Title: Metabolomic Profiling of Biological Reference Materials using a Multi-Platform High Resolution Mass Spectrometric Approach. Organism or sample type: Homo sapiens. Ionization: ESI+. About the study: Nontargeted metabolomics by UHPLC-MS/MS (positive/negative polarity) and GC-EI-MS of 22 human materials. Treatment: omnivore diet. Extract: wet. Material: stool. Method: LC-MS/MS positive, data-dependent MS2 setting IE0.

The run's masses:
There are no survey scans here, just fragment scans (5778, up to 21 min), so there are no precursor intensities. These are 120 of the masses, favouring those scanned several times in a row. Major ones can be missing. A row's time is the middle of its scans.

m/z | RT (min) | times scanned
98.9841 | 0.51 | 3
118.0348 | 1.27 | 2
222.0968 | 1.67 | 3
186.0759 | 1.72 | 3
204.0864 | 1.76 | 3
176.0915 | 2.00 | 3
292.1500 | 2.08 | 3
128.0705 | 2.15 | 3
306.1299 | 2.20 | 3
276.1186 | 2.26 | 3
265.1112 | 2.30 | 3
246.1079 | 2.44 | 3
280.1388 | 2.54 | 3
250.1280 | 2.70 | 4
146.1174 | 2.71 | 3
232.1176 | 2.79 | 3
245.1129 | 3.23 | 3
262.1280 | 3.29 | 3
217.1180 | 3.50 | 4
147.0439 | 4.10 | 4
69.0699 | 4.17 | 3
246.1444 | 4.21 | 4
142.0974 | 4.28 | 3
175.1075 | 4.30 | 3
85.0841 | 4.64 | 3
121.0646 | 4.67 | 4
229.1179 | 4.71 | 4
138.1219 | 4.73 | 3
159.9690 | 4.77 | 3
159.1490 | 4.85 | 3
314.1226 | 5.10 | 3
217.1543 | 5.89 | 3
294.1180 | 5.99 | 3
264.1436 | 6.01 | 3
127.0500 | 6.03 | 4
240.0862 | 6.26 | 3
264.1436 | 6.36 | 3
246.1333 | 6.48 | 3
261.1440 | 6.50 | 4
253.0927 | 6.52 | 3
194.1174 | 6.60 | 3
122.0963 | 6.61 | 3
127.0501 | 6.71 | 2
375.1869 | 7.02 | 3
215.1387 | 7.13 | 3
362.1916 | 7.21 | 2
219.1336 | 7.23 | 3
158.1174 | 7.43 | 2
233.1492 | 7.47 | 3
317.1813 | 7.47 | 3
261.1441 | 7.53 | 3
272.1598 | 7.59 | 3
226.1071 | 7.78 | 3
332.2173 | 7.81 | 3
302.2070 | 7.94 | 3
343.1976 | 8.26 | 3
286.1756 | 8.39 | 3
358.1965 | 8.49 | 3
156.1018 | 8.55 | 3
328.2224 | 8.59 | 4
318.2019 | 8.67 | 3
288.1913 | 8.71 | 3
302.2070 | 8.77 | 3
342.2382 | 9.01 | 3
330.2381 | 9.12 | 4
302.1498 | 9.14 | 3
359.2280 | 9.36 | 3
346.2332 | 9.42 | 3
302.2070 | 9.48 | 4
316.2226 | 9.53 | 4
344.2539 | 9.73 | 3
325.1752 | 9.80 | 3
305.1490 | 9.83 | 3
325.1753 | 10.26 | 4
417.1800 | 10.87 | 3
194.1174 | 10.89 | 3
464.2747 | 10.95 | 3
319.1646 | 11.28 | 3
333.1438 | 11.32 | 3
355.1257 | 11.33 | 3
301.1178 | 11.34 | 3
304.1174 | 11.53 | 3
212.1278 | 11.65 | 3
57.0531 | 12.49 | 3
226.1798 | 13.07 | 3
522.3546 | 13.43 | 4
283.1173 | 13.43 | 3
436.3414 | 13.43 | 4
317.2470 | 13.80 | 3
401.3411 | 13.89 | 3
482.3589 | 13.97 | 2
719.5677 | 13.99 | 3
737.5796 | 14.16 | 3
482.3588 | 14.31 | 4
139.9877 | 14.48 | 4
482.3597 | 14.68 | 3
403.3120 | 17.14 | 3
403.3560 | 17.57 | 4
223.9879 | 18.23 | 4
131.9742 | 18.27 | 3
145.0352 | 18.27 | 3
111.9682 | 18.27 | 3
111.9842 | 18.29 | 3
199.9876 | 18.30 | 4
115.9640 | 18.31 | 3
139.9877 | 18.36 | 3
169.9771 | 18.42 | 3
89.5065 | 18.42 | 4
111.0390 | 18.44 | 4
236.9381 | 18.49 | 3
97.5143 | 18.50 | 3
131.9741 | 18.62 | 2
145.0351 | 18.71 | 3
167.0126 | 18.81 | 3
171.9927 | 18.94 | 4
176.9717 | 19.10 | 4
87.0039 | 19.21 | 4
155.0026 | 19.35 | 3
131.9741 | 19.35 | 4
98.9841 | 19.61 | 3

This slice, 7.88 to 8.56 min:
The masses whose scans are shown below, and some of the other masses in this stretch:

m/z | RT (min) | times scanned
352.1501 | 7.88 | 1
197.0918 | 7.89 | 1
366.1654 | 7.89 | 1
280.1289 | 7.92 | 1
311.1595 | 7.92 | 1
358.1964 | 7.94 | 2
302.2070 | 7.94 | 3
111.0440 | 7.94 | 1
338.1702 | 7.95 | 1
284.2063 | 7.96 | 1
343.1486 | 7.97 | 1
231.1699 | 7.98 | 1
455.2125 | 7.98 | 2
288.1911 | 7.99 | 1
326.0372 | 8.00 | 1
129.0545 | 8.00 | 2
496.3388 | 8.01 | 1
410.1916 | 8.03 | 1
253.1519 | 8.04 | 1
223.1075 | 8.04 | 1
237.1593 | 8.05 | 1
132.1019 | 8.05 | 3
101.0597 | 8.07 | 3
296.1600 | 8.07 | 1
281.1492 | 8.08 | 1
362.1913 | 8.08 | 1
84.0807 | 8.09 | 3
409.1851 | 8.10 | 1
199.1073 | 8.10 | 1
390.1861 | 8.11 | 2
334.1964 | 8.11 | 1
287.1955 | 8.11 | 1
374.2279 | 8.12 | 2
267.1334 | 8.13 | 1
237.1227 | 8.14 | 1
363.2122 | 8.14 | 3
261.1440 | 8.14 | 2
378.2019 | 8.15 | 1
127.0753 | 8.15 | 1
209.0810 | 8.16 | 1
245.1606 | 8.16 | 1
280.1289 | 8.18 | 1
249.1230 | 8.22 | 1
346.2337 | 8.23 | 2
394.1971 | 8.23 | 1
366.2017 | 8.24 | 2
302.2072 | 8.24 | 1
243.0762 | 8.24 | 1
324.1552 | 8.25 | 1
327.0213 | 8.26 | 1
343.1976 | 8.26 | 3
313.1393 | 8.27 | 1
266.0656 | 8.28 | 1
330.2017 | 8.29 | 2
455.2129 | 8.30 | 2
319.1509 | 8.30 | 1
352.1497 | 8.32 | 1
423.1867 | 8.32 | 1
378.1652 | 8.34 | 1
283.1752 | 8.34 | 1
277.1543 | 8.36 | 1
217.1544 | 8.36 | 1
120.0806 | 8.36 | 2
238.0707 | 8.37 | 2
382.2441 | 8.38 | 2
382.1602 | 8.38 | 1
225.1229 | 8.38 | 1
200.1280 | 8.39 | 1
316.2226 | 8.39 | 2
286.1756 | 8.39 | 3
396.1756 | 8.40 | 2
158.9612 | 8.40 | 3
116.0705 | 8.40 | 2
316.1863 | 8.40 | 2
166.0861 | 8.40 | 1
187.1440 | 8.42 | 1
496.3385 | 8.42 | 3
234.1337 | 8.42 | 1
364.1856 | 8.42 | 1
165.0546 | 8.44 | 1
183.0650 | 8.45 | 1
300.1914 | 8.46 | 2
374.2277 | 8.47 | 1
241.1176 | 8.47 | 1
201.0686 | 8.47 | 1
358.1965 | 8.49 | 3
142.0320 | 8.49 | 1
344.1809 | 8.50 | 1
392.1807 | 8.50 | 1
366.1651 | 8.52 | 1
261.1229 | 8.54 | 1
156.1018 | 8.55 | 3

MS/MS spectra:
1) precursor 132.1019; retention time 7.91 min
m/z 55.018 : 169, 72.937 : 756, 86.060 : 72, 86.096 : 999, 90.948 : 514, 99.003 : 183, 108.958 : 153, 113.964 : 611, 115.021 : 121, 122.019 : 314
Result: The ion is C6H14NO2+. Possibly formed in the source. Much of the strong signal is not assigned to this ion.

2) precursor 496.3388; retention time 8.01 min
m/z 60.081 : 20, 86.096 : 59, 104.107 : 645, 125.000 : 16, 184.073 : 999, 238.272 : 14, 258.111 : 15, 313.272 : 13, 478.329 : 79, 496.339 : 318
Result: Lipid: LPC 16:0 (C24H50NO7P, [M+H]+).
Annotated peaks: 86.096 = C5H12N+; 104.107 = C5H14NO+; 184.073 = C5H15NO4P+; 478.329 = C24H49NO6P+ loss of H2O; 496.339 = C24H51NO7P+ (precursor)

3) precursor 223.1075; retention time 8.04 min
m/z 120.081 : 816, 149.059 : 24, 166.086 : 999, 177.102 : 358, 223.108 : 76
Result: Glycyl-phenylalanine, NCC(=O)NC(Cc1ccccc1)C(=O)O or a close isomer (C11H14N2O3, [M+H]+). Likely class: Carboxylic acids and derivatives.
Annotated peaks: 120.081 = C8H10N+; 166.086 = C9H12NO2+ loss of C2H3NO; 177.102 = C10H13N2O+ loss of CH2O2; 223.108 = C11H15N2O3+ (precursor)

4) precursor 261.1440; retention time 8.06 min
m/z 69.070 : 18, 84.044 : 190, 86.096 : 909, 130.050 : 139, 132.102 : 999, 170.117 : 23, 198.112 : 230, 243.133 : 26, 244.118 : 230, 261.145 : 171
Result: The ion is C11H21N2O5+. Likely class: Carboxylic acids and derivatives. Possibly formed in the source.
Annotated peaks: 84.044 = C4H6NO+; 86.096 = C5H12N+; 130.050 = C5H8NO3+; 132.102 = C6H14NO2+; 198.112 = C10H16NO3+ loss of CH5NO2; 244.118 = C11H18NO5+ loss of NH3; 261.145 = C11H21N2O5+ (precursor)

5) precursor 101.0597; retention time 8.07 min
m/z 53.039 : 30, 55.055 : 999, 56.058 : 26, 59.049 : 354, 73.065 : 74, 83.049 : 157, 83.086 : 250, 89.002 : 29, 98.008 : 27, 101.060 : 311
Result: Ion C5H9O2+, likely [M+H]+ of C5H8O2; structure open. Likely class: Lactones.
Annotated peaks: 55.055 = C4H7+ loss of CH2O2; 59.049 = C3H7O+ loss of C2H2O; 73.065 = C4H9O+ loss of CO; 83.049 = C5H7O+ loss of H2O; 101.060 = C5H9O2+ (precursor)
Chance of each structure for C5H8O2 [M+H]+: 0.13 5-valerolactone, O=C1CCCCO1; 0.09 pent-2-enoic acid, CCC=CC(=O)O; 0.05 4-ethyloxetan-2-one, CCC1CC(=O)O1; 0.73 not listed

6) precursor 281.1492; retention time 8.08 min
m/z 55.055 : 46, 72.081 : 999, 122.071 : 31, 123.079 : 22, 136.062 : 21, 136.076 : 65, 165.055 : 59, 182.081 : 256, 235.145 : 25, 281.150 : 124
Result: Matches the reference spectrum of Val-Tyr. Formula C14H20N2O4, ion [M+H]+, structure CC(C)C(N)C(=O)NC(Cc1ccc(O)cc1)C(=O)O. Belongs to Organic acids and derivatives > Carboxylic acids and derivatives.
Annotated peaks: 55.055 = C4H7+; 72.081 = C4H10N+ valine immonium; 136.076 = C8H10NO+ tyrosine immonium; 165.055 = C9H9O3+ (*C(Cc1ccc(O)cc1)C(=O)O); 182.081 = C9H12NO3+ (*NC(Cc1ccc(O)cc1)C(=O)O); 235.145 = C13H19N2O2+ loss of CH2O2; 281.150 = C14H21N2O4+ (precursor)

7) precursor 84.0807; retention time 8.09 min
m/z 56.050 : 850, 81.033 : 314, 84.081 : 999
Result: The ion is C5H10N+.
Annotated peaks: 56.050 = C3H6N+ loss of C2H4; 84.081 = C5H10N+ (precursor)
Chance of each structure for C5H11NO [M+H-H2O]+: 0.09 Prolinol, OCC1CCCN1; 0.04 piperidin-4-ol, OC1CCNCC1; 0.87 not listed

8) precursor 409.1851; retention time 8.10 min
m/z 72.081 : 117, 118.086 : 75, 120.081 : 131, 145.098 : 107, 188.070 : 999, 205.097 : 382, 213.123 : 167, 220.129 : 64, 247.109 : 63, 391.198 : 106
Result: By mass alone: 145.098 C6H13N2O2+, 120.081 C8H10N+, 118.086 C5H12NO2+, 72.081 C4H10N+.

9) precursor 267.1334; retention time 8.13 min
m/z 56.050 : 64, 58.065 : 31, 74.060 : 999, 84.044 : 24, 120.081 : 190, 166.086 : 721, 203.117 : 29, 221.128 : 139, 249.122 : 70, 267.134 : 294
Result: Neutral formula C13H18N2O4 ([M+H]+); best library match H-Thr-Phe-OH, SMILES CC(O)C(N)C(=O)NC(Cc1ccccc1)C(=O)O.
Annotated peaks: 56.050 = C3H6N+; 58.065 = C3H8N+; 74.060 = C3H8NO+; 84.044 = C4H6NO+; 120.081 = C8H10N+ phenylalanine immonium; 166.086 = C9H12NO2+ (*NC(Cc1ccccc1)C(=O)O); 203.117 = C12H15N2O+ loss of CH2O2 + H2O; 221.128 = C12H17N2O2+ loss of CH2O2; 249.122 = C13H17N2O3+ loss of H2O; 267.134 = C13H19N2O4+ (precursor)

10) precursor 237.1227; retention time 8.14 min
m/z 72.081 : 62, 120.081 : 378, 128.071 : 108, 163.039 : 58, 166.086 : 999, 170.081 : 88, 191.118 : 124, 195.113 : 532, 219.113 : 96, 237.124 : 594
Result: Ion C12H17N2O3+, likely [M+H]+ of C12H16N2O3; structure open.
Annotated peaks: 72.081 = C4H10N+; 120.081 = C8H10N+; 128.071 = C6H10NO2+; 163.039 = C9H7O3+ loss of C3H10N2; 166.086 = C9H12NO2+ loss of C3H5NO; 170.081 = C8H12NO3+ loss of C4H5N; 191.118 = C11H15N2O+ loss of CH2O2; 195.113 = C10H15N2O2+ loss of C2H2O; 219.113 = C12H15N2O2+ loss of H2O; 237.124 = C12H17N2O3+ (precursor)

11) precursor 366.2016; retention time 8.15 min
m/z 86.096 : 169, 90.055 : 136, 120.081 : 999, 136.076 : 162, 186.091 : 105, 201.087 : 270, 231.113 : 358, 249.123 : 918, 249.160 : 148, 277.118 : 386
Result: Ion C18H28N3O5+, likely [M+H]+ of C18H27N3O5; structure open. Likely class: Polypeptides.
Annotated peaks: 86.096 = C5H12N+; 90.055 = C3H8NO2+; 120.081 = C8H10N+; 136.076 = C8H10NO+; 186.091 = C12H12NO+; 201.087 = C8H13N2O4+; 231.113 = C13H15N2O2+; 249.123 = C13H17N2O3+; 249.160 = C14H21N2O2+; 277.118 = C14H17N2O4+ loss of C4H11NO
Chance of each structure for C18H27N3O5 [M+H]+: 0.06 Leu-Tyr-Ala, CC(C)CC(N)C(=O)NC(Cc1ccc(O)cc1)C(=O)NC(C)C(=O)O; 0.04 Ile-Tyr-Ala, CCC(C)C(N)C(=O)NC(Cc1ccc(O)cc1)C(=O)NC(C)C(=O)O; 0.90 not listed

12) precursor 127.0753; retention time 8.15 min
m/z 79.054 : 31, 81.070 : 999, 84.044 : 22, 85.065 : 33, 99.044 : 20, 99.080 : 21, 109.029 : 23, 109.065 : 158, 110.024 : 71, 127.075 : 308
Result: The ion is C7H11O2+.
Annotated peaks: 81.070 = C6H9+ loss of CH2O2; 109.065 = C7H9O+ loss of H2O; 127.075 = C7H11O2+ (precursor)

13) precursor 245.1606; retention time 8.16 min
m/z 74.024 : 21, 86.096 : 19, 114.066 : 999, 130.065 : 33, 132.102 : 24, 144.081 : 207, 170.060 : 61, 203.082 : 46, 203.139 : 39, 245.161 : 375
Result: Level 4: C10H20N4O3 | [M+H]+.
Annotated peaks: 114.066 = C4H8N3O+; 245.161 = C10H21N4O3+ (precursor)

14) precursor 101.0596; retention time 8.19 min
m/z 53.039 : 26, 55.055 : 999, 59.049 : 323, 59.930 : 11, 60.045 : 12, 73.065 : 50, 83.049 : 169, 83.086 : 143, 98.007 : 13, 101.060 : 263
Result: Ion C5H9O2+, likely [M+H]+ of C5H8O2; structure open. Likely class: Lactones.
Annotated peaks: 55.055 = C4H7+ loss of CH2O2; 59.049 = C3H7O+ loss of C2H2O; 73.065 = C4H9O+ loss of CO; 83.049 = C5H7O+ loss of H2O; 101.060 = C5H9O2+ (precursor)
Chance of each structure for C5H8O2 [M+H]+: 0.26 5-valerolactone, O=C1CCCCO1; 0.09 pent-2-enoic acid, CCC=CC(=O)O; 0.05 4-ethyloxetan-2-one, CCC1CC(=O)O1; 0.60 not listed

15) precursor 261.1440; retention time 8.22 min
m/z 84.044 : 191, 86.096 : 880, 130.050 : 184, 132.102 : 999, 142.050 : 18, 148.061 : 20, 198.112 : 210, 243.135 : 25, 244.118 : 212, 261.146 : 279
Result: [M+H]+ of gamma-Glutamylleucine (C11H20N2O5); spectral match. O=C(O)C(CC(C)C)N=C(O)CCC(N)C(=O)O Isomers are not excluded.
Annotated peaks: 84.044 = C4H6NO+; 86.096 = C5H12N+; 130.050 = C5H8NO3+; 132.102 = C6H14NO2+; 142.050 = C6H8NO3+; 198.112 = C10H16NO3+ loss of CH5NO2; 244.118 = C11H18NO5+ loss of NH3; 261.146 = C11H21N2O5+ (precursor)

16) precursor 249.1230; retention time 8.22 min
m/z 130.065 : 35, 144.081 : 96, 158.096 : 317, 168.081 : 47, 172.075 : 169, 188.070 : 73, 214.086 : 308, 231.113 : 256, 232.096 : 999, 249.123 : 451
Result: Ion C13H17N2O3+, likely [M+H]+ of C13H16N2O3; structure open.
Annotated peaks: 144.081 = C10H10N+; 158.096 = C11H12N+ loss of C2H5NO3; 168.081 = C12H10N+; 172.075 = C11H10NO+ loss of C2H7NO2; 188.070 = C11H10NO2+ loss of C2H7NO; 214.086 = C13H12NO2+ loss of H2O + NH3; 231.113 = C13H15N2O2+ loss of H2O; 232.096 = C13H14NO3+ loss of NH3; 249.123 = C13H17N2O3+ (precursor)
Chance of each structure for C13H16N2O3 [M+H]+: 0.19 2-amino-3-[2-(2-hydroxyethyl)-1H-indol-3-yl]propanoic acid, NC(Cc1c(CCO)[nH]c2ccccc12)C(=O)O; 0.03 NC(CC12OCCC1Nc1ccccc12)C(=O)O; 0.03 NC(CC12CCOC1Nc1ccccc12)C(=O)O; 0.75 not listed

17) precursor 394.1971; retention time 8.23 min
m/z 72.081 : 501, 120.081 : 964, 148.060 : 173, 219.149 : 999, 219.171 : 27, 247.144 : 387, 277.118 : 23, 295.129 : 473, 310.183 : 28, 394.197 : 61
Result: Ion C19H28N3O6+, likely [M+H]+ of C19H27N3O6; structure open. This scan alone may not settle the call.
Annotated peaks: 72.081 = C4H10N+; 120.081 = C8H10N+; 148.060 = C5H10NO4+; 219.149 = C13H19N2O+; 247.144 = C14H19N2O2+; 295.129 = C14H19N2O5+ loss of C5H9NO; 394.197 = C19H28N3O6+ (precursor)
Chance of each structure for C19H27N3O6 [M+H]+: 0.17 Phe-Val-Glu, CC(C)C(NC(=O)C(N)Cc1ccccc1)C(=O)NC(CCC(=O)O)C(=O)O; 0.04 Val-Phe-Glu, CC(C)C(N)C(=O)NC(Cc1ccccc1)C(=O)NC(CCC(=O)O)C(=O)O; 0.79 not listed

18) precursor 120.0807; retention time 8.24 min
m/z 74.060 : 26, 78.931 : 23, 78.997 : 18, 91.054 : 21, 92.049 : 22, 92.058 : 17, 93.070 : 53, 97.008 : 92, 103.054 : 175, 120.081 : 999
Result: The ion is C8H10N+. Possibly formed in the source.
Annotated peaks: 91.054 = C7H7+ loss of CH3N; 92.049 = C6H6N+ loss of C2H4; 93.070 = C7H9+ loss of HCN; 103.054 = C8H7+ loss of NH3; 120.081 = C8H10N+ (precursor)

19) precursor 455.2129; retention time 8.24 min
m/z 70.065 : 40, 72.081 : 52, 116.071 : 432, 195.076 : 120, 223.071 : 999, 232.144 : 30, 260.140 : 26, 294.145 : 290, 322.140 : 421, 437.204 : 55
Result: Best ion formula, uncertain: C20H31N4O8+. This spectrum alone may not be enough to confirm it.
Annotated peaks: 70.065 = C4H8N+; 72.081 = C4H10N+; 116.071 = C5H10NO2+; 195.076 = C9H11N2O3+; 223.071 = C10H11N2O4+; 294.145 = C14H20N3O4+; 322.140 = C15H20N3O5+; 437.204 = C20H29N4O7+ loss of H2O

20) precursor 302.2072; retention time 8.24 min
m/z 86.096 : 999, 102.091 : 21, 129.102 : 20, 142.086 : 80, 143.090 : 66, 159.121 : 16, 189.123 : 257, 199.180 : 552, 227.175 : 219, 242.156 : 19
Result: Ion C14H28N3O4+, likely [M+H]+ of C14H27N3O4; structure open.
Annotated peaks: 86.096 = C5H12N+; 142.086 = C7H12NO2+; 189.123 = C8H17N2O3+; 199.180 = C11H23N2O+; 227.175 = C12H23N2O2+ loss of C2H5NO2

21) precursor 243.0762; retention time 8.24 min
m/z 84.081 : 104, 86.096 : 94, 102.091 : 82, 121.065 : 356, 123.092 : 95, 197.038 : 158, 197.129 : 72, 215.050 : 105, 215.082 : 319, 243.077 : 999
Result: Best ion formula, uncertain: C13H11N2O3+.

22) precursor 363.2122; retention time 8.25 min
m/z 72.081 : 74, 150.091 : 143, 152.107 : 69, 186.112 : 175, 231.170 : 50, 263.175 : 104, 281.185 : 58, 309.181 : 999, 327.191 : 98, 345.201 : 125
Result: Ion C16H31N2O7+, likely [M+H]+ of C16H30N2O7; structure open.
Annotated peaks: 72.081 = C4H10N+; 150.091 = C9H12NO+; 152.107 = C9H14NO+; 186.112 = C9H16NO3+; 231.170 = C11H23N2O3+; 263.175 = C15H23N2O2+; 281.185 = C15H25N2O3+; 309.181 = C16H25N2O4+ loss of 3 H2O; 327.191 = C16H27N2O5+ loss of 2 H2O; 345.201 = C16H29N2O6+ loss of H2O

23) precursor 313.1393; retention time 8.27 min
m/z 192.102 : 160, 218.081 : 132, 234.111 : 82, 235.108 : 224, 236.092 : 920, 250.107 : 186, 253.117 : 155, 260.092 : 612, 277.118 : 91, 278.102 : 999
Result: Ion C14H21N2O6+, likely [M+H]+ of C14H20N2O6; structure open.
Annotated peaks: 192.102 = C11H14NO2+; 218.081 = C12H12NO3+; 234.111 = C13H16NO3+ loss of CH5NO3; 235.108 = C12H15N2O3+ loss of C2H6O3; 236.092 = C12H14NO4+ loss of C2H7NO2; 250.107 = C13H16NO4+ loss of CH5NO2; 253.117 = C12H17N2O4+ loss of C2H4O2; 260.092 = C14H14NO4+ loss of 2 H2O + NH3; 277.118 = C14H17N2O4+ loss of 2 H2O; 278.102 = C14H16NO5+ loss of H2O + NH3

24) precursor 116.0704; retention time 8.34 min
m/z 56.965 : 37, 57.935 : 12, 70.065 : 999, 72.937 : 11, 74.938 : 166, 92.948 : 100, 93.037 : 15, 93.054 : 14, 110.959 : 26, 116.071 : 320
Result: The ion is C5H10NO2+. Likely class: Carboxylic acids and derivatives. Possibly formed in the source.
Annotated peaks: 70.065 = C4H8N+ loss of CH2O2; 116.071 = C5H10NO2+ (precursor)

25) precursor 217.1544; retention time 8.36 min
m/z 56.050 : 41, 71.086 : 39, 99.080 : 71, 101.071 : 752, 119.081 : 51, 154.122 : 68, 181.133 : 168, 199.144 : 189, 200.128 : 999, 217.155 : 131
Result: Ion C10H21N2O3+, likely [M+H]+ of C10H20N2O3; structure open. Likely class: Carboxylic acids and derivatives.
Annotated peaks: 56.050 = C3H6N+; 99.080 = C6H11O+; 101.071 = C4H9N2O+; 119.081 = C4H11N2O2+ loss of C6H10O; 154.122 = C9H16NO+ loss of CH5NO2; 181.133 = C10H17N2O+ loss of 2 H2O; 199.144 = C10H19N2O2+ loss of H2O; 200.128 = C10H18NO3+ loss of NH3; 217.155 = C10H21N2O3+ (precursor)
Chance of each structure for C10H20N2O3 [M+H]+: 0.22 CCCCCC(=O)NC(CCN)C(=O)O (in silico); 0.78 not listed

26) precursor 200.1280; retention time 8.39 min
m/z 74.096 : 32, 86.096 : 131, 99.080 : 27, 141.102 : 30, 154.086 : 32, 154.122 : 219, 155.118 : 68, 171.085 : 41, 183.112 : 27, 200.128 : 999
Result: Comes out with scan 25, and the two masses fit one molecule, C10H20N2O3, as [M+H]+ there and [M+H-NH3]+ here. That would make the ion C10H18NO3+.
Annotated peaks: 74.096 = C4H12N+; 86.096 = C5H12N+; 99.080 = C6H11O+; 154.086 = C8H12NO2+ loss of C2H6O; 154.122 = C9H16NO+ loss of CH2O2; 200.128 = C10H18NO3+ (precursor)

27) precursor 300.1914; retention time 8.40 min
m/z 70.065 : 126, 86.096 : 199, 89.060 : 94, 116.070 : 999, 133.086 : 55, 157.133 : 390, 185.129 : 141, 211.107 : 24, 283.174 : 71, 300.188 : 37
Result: Ion C14H26N3O4+, likely [M+H]+ of C14H25N3O4; structure open. Likely class: Carboxylic acids and derivatives.
Annotated peaks: 70.065 = C4H8N+; 86.096 = C5H12N+; 116.070 = C5H10NO2+; 157.133 = C8H17N2O+; 185.129 = C9H17N2O2+; 300.188 = C14H26N3O4+ (precursor)
Chance of each structure for C14H25N3O4 [M+H]+: 0.11 Ala-Ile-Pro, CCC(C)C(NC(=O)C(C)N)C(=O)N1CCCC1C(=O)O; 0.09 Ala-Leu-Pro, CC(C)CC(NC(=O)C(C)N)C(=O)N1CCCC1C(=O)O; 0.80 not listed

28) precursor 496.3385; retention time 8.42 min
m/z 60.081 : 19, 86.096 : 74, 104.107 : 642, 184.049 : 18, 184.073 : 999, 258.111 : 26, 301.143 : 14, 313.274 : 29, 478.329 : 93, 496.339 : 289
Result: Level 3: LPC 16:0 | C24H50NO7P | [M+H]+.
Annotated peaks: 86.096 = C5H12N+; 104.107 = C5H14NO+; 184.073 = C5H15NO4P+; 478.329 = C24H49NO6P+ loss of H2O; 496.339 = C24H51NO7P+ (precursor)

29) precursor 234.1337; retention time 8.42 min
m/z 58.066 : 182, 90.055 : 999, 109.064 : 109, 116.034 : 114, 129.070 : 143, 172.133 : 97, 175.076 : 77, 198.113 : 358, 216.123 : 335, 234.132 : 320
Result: Ion C10H20NO5+, likely [M+H]+ of C10H19NO5; structure open.
Annotated peaks: 58.066 = C3H8N+; 90.055 = C3H8NO2+; 109.064 = C7H9O+; 116.034 = C4H6NO3+; 172.133 = C9H18NO2+ loss of CH2O3; 198.113 = C10H16NO3+ loss of 2 H2O; 216.123 = C10H18NO4+ loss of H2O; 234.132 = C10H20NO5+ (precursor)
Chance of each structure for C10H19NO5 [M+H]+: 0.20 CC(O)C(C)(C)C(O)C(=O)NCCC(=O)O; 0.10 CCC(C)(CO)C(O)C(=O)NCCC(=O)O (in silico); 0.03 CC(C)(CCO)C(O)C(=O)NCCC(=O)O; 0.67 not listed

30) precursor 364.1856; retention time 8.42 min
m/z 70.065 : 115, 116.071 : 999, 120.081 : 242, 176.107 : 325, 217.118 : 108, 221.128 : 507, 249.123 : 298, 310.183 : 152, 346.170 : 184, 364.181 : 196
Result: [M+H]+ of C18H25N3O5; probably Phe-Thr-Pro, CC(O)C(NC(=O)C(N)Cc1ccccc1)C(=O)N1CCCC1C(=O)O or a near isomer. Likely class: Carboxylic acids and derivatives.
Annotated peaks: 70.065 = C4H8N+; 116.071 = C5H10NO2+; 120.081 = C8H10N+; 176.107 = C11H14NO+; 217.118 = C9H17N2O4+; 221.128 = C12H17N2O2+; 249.123 = C13H17N2O3+

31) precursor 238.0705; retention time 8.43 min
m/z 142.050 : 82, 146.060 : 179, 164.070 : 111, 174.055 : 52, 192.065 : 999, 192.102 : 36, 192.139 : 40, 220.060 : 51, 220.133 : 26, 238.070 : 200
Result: Ion C11H12NO5+, likely [M+H]+ of C11H11NO5; structure open.
Annotated peaks: 142.050 = C6H8NO3+ loss of C5H4O2; 146.060 = C9H8NO+ loss of C2H4O4; 164.070 = C9H10NO2+ loss of C2H2O3; 174.055 = C10H8NO2+ loss of CH2O2 + H2O; 192.065 = C10H10NO3+ loss of CH2O2; 220.060 = C11H10NO4+ loss of H2O; 238.070 = C11H12NO5+ (precursor)

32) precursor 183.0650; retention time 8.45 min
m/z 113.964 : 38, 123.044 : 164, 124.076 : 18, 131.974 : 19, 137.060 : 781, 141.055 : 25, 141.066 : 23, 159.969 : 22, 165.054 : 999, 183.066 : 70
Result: [M+H]+ of C9H10O4; best candidate, uncertain: 3,5-Dihydroxyphenylpropionoic acid, O=C(O)CCc1cc(O)cc(O)c1.
Annotated peaks: 123.044 = C7H7O2+ loss of C2H4O2; 137.060 = C8H9O2+ loss of CH2O2; 165.054 = C9H9O3+ loss of H2O; 183.066 = C9H11O4+ (precursor)
Chance of each structure for C9H10O4 [M+H]+: 0.62 3,5-Dihydroxyphenylpropionoic acid, O=C(O)CCc1cc(O)cc(O)c1; 0.38 not listed

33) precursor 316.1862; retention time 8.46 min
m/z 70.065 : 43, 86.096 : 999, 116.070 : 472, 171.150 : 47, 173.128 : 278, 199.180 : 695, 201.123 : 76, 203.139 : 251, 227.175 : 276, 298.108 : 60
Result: Ion C14H26N3O5+, likely [M+H]+ of C14H25N3O5; structure open. Likely class: Carboxylic acids and derivatives.
Annotated peaks: 70.065 = C4H8N+; 86.096 = C5H12N+; 116.070 = C5H10NO2+; 171.150 = C9H19N2O+; 173.128 = C8H17N2O2+; 199.180 = C11H23N2O+; 201.123 = C9H17N2O3+; 203.139 = C9H19N2O3+; 227.175 = C12H23N2O2+ loss of C2H3NO3
Chance of each structure for C14H25N3O5 [M+H]+: 0.17 Ser-Ile-Pro, CCC(C)C(NC(=O)C(N)CO)C(=O)N1CCCC1C(=O)O; 0.05 Ser-Leu-Pro, CC(C)CC(NC(=O)C(N)CO)C(=O)N1CCCC1C(=O)O; 0.05 Ile-Ser-Pro, CCC(C)C(N)C(=O)NC(CO)C(=O)N1CCCC1C(=O)O; 0.73 not listed

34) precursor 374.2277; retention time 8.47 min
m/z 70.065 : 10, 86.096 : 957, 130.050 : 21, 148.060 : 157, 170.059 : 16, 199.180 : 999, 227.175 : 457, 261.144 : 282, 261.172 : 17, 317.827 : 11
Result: Ion C17H32N3O6+, likely [M+H]+ of C17H31N3O6; structure open.
Annotated peaks: 86.096 = C5H12N+; 148.060 = C5H10NO4+; 199.180 = C11H23N2O+; 227.175 = C12H23N2O2+; 261.144 = C11H21N2O5+
Chance of each structure for C17H31N3O6 [M+H]+: 0.06 Ile-Ile-Glu, CCC(C)C(N)C(=O)NC(C(=O)NC(CCC(=O)O)C(=O)O)C(C)CC; 0.06 Leu-Leu-Glu, CC(C)CC(N)C(=O)NC(CC(C)C)C(=O)NC(CCC(=O)O)C(=O)O; 0.05 Ile-Leu-Glu, CCC(C)C(N)C(=O)NC(CC(C)C)C(=O)NC(CCC(=O)O)C(=O)O; 0.83 not listed

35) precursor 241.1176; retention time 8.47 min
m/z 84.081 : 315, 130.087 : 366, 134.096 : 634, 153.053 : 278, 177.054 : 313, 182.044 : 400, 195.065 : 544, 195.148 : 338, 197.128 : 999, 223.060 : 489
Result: Best ion formula, uncertain: C11H17N2O4+.
Annotated peaks: 84.081 = C5H10N+; 130.087 = C6H12NO2+; 134.096 = C9H12N+; 177.054 = C10H9O3+; 182.044 = C8H8NO4+ loss of C3H9N; 195.065 = C10H11O4+ loss of CH6N2; 197.128 = C10H17N2O2+ loss of CO2

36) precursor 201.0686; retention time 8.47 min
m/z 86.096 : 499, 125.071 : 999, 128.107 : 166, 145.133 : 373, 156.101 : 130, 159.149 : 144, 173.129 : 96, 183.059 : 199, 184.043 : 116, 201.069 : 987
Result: Best ion formula, uncertain: C8H13N2O2S+. This spectrum alone may not be enough to confirm it.
Annotated peaks: 86.096 = C5H12N+; 125.071 = C6H9N2O+ loss of C2H4OS; 183.059 = C8H11N2OS+ loss of H2O; 184.043 = C8H10NO2S+ loss of NH3; 201.069 = C8H13N2O2S+ (precursor)

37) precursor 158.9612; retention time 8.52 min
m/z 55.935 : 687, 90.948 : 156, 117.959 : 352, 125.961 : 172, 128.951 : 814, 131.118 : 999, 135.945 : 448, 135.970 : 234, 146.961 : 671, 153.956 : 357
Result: Reads as inorganic or metal-containing ion.

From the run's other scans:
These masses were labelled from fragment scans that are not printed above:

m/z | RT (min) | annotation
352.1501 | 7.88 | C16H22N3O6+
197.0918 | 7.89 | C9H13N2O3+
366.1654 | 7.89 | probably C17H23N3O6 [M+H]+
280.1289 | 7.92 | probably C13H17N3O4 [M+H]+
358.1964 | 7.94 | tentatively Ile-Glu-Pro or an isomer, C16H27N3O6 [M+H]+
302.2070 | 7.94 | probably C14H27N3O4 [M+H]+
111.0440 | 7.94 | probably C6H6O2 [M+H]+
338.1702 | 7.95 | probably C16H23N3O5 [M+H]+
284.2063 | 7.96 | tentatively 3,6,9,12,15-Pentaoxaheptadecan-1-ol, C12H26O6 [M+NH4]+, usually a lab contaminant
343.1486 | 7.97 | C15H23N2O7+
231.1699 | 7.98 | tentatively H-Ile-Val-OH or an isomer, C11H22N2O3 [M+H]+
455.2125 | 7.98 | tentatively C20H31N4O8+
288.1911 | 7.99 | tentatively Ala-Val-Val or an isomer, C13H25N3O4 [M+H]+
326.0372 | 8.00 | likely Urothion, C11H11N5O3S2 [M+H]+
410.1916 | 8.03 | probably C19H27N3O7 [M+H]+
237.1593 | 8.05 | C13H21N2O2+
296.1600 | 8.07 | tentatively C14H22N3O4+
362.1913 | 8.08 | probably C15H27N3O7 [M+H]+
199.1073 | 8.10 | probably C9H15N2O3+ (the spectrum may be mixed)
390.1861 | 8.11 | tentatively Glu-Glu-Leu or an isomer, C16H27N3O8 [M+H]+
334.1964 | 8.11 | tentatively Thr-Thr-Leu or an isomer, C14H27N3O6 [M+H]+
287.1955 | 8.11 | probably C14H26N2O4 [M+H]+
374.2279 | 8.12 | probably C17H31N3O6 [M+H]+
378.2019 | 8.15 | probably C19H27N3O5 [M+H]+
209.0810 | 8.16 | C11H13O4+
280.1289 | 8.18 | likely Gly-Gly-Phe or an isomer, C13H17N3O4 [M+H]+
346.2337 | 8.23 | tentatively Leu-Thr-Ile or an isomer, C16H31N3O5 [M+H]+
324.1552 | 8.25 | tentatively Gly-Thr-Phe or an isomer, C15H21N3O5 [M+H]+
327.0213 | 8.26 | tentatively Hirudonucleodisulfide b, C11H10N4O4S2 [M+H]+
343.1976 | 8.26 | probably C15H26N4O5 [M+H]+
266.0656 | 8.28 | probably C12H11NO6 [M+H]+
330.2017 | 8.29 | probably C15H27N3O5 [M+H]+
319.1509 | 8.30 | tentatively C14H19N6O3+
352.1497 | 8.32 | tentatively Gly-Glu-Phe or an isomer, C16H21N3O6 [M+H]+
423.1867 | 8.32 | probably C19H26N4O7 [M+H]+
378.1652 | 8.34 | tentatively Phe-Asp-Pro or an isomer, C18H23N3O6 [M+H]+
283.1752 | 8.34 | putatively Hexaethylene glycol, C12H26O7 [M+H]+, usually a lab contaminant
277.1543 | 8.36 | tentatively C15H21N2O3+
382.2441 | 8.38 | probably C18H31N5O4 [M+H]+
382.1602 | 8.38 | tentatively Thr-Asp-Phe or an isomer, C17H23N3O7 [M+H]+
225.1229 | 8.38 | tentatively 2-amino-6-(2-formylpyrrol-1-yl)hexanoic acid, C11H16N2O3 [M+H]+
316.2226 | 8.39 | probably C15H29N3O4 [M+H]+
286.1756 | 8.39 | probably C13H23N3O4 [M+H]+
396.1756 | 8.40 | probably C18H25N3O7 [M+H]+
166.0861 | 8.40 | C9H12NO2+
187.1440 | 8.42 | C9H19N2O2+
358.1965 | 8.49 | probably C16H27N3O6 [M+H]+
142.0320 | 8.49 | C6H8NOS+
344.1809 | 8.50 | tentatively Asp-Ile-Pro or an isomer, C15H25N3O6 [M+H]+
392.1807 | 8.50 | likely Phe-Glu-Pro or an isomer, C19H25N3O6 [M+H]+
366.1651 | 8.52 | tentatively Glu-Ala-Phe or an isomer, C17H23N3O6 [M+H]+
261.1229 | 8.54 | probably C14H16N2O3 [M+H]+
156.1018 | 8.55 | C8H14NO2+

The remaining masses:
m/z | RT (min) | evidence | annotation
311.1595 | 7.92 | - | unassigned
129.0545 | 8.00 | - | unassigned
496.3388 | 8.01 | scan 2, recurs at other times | LPC 16:0, C24H50NO7P [M+H]+ (perhaps background, or a peak's tail)
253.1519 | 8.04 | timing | probably [M+Na]+ of the molecule that gives 231.1699 (tentatively H-Ile-Val-OH or an isomer)
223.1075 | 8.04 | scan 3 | Glycyl-phenylalanine or an isomer, C11H14N2O3 [M+H]+
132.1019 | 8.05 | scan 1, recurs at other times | probably C6H14NO2+ (the spectrum may be mixed) (perhaps background, or a peak's tail)
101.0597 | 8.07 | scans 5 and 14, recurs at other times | probably C5H8O2 [M+H]+ (perhaps background, or a peak's tail)
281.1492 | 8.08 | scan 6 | putatively Val-Tyr, C14H20N2O4 [M+H]+
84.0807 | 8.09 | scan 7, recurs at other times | C5H10N+ (perhaps background, or a peak's tail)
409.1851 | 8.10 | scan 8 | unassigned
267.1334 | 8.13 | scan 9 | putatively H-Thr-Phe-OH, C13H18N2O4 [M+H]+
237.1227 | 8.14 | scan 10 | probably C12H16N2O3 [M+H]+
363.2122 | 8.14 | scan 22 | probably C16H30N2O7 [M+H]+
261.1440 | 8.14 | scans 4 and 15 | putatively gamma-Glutamylleucine or an isomer, C11H20N2O5 [M+H]+
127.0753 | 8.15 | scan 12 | C7H11O2+
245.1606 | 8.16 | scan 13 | probably C10H20N4O3 [M+H]+
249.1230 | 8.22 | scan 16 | probably C13H16N2O3 [M+H]+
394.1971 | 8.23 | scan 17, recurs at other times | probably C19H27N3O6 [M+H]+ (perhaps background, or a peak's tail)
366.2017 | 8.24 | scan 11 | probably C18H27N3O5 [M+H]+
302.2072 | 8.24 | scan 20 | probably C14H27N3O4 [M+H]+
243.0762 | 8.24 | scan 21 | tentatively C13H11N2O3+
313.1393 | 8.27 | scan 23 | probably C14H20N2O6 [M+H]+
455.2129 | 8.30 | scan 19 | tentatively C20H31N4O8+
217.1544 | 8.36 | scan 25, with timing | probably [M+NH4]+ of the molecule that gives 200.1280 (C10H17NO3)
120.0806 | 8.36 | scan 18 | C8H10N+
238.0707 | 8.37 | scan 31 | probably C11H11NO5 [M+H]+
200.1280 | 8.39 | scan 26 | probably C10H17NO3 [M+H]+
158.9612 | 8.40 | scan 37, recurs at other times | probably an inorganic or metal-containing ion (perhaps background, or a peak's tail)
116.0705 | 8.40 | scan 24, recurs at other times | C5H10NO2+ (perhaps background, or a peak's tail)
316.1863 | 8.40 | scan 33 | probably C14H25N3O5 [M+H]+
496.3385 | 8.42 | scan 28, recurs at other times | LPC 16:0, C24H50NO7P [M+H]+ (perhaps background, or a peak's tail)
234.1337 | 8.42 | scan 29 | probably C10H19NO5 [M+H]+
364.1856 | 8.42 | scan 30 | likely Phe-Thr-Pro or an isomer, C18H25N3O5 [M+H]+
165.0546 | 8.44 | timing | probably [M+H-H2O]+ of the molecule that gives 183.0650 (tentatively 3,5-Dihydroxyphenylpropionoic acid)
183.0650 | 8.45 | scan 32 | tentatively 3,5-Dihydroxyphenylpropionoic acid, C9H10O4 [M+H]+
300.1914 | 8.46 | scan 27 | probably C14H25N3O4 [M+H]+
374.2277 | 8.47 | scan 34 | probably C17H31N3O6 [M+H]+
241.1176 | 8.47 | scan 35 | tentatively C11H17N2O4+
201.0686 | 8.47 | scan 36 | tentatively C8H13N2O2S+

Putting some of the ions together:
- At 7.98 min, 2 masses probably come from one molecule, tentatively H-Ile-Val-OH or an isomer (C11H22N2O3): 231.1699 [M+H]+ and 253.1519 [M+Na]+.
- At 8.39 min, 2 masses probably come from one molecule, C10H17NO3: 200.1280 [M+H]+ and 217.1544 [M+NH4]+.
- At 8.45 min, 2 masses probably come from one molecule, tentatively 3,5-Dihydroxyphenylpropionoic acid (C9H10O4): 183.0650 [M+H]+ and 165.0546 [M+H-H2O]+.